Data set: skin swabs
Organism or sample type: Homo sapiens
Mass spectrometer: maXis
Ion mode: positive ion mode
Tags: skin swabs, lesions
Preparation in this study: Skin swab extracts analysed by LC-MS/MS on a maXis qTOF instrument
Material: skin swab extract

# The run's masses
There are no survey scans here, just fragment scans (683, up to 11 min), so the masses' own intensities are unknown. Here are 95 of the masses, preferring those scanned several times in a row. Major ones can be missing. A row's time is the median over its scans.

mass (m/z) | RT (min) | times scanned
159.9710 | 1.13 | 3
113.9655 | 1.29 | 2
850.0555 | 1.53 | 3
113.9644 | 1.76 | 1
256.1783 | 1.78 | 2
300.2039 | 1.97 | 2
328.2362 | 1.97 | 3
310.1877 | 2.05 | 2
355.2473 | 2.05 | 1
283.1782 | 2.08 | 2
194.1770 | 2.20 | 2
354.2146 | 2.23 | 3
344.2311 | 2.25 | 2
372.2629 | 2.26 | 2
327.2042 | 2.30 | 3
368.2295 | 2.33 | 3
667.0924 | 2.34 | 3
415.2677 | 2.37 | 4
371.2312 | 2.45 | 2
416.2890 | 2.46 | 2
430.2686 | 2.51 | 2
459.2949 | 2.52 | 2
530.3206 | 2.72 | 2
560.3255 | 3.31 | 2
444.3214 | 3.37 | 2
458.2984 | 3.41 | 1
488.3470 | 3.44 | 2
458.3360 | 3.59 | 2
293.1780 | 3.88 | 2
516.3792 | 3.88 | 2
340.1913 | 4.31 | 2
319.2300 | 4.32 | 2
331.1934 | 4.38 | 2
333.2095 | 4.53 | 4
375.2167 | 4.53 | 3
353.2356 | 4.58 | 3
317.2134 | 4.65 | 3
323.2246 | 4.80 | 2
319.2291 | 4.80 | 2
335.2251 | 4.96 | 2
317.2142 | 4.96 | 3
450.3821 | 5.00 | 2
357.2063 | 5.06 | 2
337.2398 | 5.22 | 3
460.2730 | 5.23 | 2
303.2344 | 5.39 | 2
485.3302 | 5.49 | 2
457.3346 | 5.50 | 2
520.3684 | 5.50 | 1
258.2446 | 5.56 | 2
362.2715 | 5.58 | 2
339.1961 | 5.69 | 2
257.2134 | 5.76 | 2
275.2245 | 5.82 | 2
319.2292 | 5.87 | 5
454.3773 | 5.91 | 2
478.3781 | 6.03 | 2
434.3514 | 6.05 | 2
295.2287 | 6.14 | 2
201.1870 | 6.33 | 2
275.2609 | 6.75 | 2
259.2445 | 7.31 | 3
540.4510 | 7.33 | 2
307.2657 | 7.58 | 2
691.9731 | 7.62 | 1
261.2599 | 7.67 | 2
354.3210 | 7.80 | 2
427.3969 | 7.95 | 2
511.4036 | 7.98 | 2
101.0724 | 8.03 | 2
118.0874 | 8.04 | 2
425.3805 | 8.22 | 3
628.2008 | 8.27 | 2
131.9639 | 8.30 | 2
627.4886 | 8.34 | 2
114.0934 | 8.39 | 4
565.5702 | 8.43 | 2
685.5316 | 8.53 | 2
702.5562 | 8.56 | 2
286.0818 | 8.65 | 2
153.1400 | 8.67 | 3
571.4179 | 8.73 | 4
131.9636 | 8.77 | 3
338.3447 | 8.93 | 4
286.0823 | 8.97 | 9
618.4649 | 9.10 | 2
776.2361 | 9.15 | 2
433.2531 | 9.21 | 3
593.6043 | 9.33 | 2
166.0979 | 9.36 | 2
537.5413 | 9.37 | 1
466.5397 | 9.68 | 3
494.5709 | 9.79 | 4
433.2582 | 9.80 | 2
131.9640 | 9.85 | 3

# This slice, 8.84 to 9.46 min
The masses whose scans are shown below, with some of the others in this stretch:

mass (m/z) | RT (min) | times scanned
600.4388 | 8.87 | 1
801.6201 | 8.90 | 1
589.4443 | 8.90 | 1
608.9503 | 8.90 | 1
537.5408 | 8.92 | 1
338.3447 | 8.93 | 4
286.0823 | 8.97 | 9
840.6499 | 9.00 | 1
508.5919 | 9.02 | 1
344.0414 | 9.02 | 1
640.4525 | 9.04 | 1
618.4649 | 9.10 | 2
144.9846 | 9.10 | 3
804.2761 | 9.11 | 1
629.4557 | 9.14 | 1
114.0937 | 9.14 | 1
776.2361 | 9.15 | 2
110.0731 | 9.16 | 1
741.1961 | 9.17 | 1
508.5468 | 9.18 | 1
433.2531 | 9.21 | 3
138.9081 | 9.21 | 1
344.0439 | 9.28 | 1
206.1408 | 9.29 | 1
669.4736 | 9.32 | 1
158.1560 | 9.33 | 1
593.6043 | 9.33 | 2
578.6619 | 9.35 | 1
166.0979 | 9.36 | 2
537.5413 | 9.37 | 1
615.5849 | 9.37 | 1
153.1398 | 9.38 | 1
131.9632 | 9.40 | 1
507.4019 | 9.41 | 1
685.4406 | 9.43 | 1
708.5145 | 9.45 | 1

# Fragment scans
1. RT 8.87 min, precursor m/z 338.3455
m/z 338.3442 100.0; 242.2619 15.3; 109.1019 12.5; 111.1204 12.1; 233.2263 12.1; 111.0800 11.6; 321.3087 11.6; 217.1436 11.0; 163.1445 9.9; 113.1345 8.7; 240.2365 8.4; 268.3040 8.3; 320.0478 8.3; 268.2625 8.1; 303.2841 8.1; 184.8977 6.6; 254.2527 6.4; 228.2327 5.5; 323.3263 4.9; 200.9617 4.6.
Tentative composition C22H44NO+. A better scan would help confirm this.

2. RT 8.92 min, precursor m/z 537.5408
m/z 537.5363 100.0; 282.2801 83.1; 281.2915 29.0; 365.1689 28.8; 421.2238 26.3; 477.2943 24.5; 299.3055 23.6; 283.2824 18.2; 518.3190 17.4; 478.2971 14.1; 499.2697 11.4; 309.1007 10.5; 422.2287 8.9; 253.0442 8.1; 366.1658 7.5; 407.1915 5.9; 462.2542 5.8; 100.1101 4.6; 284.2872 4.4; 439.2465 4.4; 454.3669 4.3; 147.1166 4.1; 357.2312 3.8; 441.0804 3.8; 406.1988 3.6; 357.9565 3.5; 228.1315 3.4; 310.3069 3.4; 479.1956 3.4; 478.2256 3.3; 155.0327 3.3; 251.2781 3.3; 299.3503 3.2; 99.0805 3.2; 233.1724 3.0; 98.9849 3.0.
Tentative composition C34H69N2O2+. A better scan would help confirm this.

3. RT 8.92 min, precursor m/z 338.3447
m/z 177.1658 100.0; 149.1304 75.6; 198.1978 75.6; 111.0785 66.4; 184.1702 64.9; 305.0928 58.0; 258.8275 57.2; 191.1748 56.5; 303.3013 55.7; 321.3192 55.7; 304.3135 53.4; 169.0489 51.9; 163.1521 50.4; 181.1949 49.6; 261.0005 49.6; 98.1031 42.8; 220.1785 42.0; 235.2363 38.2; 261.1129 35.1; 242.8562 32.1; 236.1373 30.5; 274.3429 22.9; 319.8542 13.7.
Tentative composition C22H44NO+. A better scan would help confirm this.

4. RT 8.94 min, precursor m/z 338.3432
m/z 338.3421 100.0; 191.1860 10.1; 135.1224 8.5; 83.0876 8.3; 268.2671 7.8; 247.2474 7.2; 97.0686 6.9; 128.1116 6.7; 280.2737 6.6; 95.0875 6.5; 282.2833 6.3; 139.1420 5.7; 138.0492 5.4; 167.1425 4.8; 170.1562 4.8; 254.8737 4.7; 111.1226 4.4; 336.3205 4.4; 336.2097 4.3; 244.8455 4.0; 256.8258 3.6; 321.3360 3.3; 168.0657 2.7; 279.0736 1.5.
Tentative composition C22H44NO+. A better scan would help confirm this.

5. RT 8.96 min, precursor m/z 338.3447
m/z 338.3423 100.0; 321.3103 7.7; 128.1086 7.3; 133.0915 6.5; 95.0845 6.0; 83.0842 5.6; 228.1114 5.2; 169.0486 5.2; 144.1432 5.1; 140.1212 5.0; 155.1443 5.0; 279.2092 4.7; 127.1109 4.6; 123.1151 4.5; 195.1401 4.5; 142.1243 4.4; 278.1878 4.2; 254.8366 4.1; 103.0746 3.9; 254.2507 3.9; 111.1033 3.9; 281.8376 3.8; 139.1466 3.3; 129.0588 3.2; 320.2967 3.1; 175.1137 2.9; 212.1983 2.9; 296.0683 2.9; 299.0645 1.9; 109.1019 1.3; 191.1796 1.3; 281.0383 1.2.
Tentative composition C22H44NO+. A better scan would help confirm this.

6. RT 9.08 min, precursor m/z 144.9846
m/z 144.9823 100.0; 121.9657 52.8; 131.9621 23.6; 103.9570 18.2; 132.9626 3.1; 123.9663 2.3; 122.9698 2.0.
Tentative composition C5H2N2NaS+. A better scan would help confirm this.

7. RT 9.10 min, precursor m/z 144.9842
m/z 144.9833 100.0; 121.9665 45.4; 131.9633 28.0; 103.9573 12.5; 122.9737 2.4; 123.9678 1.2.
Reads as chromium adduct ion (CrC2H7NO3+).

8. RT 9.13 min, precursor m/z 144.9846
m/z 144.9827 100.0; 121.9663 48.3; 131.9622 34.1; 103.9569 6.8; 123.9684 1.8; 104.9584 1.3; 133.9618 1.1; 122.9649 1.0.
Tentative composition C5H2N2NaS+. A better scan would help confirm this.

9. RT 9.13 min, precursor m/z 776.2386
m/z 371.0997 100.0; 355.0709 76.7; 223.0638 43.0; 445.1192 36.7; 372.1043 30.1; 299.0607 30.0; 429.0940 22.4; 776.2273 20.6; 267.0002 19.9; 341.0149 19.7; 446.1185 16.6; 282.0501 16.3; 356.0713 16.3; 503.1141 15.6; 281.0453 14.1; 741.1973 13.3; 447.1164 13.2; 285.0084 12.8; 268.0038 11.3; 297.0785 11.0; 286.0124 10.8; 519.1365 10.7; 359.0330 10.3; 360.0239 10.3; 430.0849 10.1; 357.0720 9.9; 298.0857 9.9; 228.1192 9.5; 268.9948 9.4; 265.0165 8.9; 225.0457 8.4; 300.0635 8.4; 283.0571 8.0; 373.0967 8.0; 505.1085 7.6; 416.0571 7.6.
Reads as siloxane background ion. A better scan would help confirm this.

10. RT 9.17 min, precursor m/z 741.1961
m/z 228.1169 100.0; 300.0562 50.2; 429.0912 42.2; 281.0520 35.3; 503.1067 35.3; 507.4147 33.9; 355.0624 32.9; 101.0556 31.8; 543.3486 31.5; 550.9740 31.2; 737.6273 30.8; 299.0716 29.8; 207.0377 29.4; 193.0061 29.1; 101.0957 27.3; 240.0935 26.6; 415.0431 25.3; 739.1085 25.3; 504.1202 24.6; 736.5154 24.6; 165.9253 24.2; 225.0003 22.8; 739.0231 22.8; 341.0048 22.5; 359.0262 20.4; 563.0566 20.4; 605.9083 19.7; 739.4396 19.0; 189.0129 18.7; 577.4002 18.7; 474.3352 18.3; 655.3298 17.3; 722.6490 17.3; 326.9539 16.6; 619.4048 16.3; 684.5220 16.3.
Reads as siloxane background ion. A better scan would help confirm this.

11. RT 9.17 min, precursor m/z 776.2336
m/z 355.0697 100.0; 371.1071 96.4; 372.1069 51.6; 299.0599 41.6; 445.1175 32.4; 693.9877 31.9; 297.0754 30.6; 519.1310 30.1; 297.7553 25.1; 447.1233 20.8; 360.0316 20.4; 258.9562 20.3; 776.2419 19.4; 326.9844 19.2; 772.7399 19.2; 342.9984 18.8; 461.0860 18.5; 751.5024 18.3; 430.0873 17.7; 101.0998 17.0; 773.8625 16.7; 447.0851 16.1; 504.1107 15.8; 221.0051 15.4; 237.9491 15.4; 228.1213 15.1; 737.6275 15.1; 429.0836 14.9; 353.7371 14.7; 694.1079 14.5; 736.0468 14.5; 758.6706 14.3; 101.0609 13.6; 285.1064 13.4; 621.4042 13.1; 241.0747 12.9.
Reads as siloxane background ion. A better scan would help confirm this.

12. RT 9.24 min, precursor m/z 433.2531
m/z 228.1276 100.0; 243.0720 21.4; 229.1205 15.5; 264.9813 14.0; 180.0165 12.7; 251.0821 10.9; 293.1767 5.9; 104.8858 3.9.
Formula candidates: C20H37N2O8+, score 0.13. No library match.

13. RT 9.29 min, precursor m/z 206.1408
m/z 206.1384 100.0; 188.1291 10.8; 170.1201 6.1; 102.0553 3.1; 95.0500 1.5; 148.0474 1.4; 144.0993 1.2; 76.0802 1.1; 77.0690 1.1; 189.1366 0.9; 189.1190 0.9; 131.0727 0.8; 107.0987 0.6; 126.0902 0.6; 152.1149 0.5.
Likely Dexpanthenol, CC(C)(CO)C(O)C(=O)NCCCO (C9H19NO4, [M+H]+). Class: Fatty Acyls. A better scan would help confirm this.
Fragment ions: 95.0500 C6H7O+ | 102.0553 C4H8NO2+ from *C(=O)NCCCO | 126.0902 C7H12NO+ | 188.1291 C9H18NO3+ (loss of H2O) | 206.1384 precursor
Possible structures for C9H19NO4 [M+H]+ (probability): Dexpanthenol, CC(C)(CO)C(O)C(=O)NCCCO (0.84) | none of these (0.16)

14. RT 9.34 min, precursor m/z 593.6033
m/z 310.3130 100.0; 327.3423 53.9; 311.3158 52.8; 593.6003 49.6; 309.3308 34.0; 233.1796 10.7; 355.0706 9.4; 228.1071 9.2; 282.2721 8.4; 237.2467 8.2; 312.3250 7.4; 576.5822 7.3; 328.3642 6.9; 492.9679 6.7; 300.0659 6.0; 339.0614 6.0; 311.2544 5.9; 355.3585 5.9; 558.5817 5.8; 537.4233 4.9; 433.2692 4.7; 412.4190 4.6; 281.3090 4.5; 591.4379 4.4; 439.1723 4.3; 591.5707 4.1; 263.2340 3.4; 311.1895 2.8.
Tentative composition C38H77N2O2+. A better scan would help confirm this.
Fragment ions: 310.3130 C20H40NO+ | 312.3250 C20H42NO+ | 355.3585 C23H47O2+ | 412.4190 C26H54NO2+ (loss of C12H23N) | 593.6003 precursor
Possible structures for C38H76N2O2 [M+H]+ (probability): CCCCCCCCCCCCCCCCCC(=O)NCCNC(=O)CCCCCCCCCCCCCCCCC (0.27) | CC(C)CCCCCCCCCCCCCCC(=O)NCCNC(=O)CCCCCCCCCCCCCCC(C)C (0.04) | none of these (0.69)

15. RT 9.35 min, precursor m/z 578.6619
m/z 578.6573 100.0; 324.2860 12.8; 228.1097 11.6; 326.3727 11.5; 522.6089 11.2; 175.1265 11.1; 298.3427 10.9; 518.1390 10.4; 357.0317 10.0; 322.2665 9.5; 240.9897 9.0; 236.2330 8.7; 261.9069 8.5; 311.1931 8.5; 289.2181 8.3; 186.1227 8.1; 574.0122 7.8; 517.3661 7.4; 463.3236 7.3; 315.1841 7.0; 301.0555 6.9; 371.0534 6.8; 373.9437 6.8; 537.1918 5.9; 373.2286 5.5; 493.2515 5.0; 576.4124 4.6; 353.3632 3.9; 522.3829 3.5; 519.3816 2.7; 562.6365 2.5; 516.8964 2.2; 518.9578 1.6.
Tentative composition C40H84N+. A better scan would help confirm this.

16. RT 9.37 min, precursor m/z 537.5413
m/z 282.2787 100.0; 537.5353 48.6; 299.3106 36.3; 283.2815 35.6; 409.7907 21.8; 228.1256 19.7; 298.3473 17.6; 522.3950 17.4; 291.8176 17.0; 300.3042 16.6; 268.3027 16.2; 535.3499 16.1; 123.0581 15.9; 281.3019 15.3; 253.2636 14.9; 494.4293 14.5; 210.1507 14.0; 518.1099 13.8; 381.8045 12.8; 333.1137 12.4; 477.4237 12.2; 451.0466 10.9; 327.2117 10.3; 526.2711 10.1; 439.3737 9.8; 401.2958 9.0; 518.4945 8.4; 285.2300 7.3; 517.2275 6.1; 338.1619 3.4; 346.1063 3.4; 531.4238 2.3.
Tentative composition C34H69N2O2+. A better scan would help confirm this.

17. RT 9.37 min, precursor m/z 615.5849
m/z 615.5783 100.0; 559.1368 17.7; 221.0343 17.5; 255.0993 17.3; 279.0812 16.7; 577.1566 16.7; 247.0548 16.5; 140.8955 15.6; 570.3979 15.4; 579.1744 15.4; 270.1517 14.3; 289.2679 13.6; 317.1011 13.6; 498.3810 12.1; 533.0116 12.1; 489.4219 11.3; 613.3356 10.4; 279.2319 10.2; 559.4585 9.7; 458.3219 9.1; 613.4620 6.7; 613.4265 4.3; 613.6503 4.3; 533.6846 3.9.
Tentative composition C38H76N2NaO2+. Another ion of the same compound would help confirm this. Much of the strong signal is not assigned to this ion.

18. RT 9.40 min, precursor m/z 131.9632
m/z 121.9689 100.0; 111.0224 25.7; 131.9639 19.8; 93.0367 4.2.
Reads as inorganic or metal-containing ion. A better scan would help confirm this.

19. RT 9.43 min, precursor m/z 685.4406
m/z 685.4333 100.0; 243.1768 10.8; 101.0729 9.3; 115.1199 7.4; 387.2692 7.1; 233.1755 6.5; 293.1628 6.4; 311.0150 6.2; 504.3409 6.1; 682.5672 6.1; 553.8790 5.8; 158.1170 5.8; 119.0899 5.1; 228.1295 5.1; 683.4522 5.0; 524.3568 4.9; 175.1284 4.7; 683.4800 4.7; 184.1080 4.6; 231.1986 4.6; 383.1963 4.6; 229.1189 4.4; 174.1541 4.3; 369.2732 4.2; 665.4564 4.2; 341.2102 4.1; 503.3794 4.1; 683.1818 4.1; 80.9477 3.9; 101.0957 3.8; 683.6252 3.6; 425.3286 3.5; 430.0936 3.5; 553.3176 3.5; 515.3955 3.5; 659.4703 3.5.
Tentative composition C42H63NaO4P+. Another ion of the same compound would help confirm this.

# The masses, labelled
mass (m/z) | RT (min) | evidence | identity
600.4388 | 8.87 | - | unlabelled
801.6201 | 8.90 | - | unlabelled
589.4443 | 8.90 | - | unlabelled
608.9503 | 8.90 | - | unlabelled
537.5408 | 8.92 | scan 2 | tentatively C34H69N2O2+
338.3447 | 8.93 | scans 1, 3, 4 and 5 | tentatively C22H44NO+
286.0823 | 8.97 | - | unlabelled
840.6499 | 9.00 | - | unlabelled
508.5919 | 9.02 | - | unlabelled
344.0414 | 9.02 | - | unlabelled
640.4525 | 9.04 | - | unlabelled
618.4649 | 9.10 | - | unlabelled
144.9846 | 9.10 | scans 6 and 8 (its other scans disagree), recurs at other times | tentatively C5H2N2NaS+ (perhaps background, or a peak's tail)
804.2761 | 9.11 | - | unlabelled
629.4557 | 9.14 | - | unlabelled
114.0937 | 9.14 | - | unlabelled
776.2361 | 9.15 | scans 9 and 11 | probably a siloxane background ion
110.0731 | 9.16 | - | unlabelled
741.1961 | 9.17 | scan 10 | probably a siloxane background ion
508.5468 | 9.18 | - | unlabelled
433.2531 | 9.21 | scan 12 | unlabelled
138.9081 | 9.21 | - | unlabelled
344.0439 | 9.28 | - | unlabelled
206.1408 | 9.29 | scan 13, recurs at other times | likely Dexpanthenol, C9H19NO4 [M+H]+ (perhaps background, or a peak's tail)
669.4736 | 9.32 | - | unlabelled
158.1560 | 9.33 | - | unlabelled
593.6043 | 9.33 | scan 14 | tentatively C38H77N2O2+
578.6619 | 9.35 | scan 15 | tentatively C40H84N+
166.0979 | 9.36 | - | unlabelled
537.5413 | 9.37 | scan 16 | tentatively C34H69N2O2+
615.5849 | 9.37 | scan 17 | tentatively C38H76N2NaO2+ (the spectrum may be mixed)
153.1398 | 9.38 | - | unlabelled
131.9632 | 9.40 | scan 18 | probably an inorganic or metal-containing ion
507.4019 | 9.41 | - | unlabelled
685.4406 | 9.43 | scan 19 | tentatively C42H63NaO4P+
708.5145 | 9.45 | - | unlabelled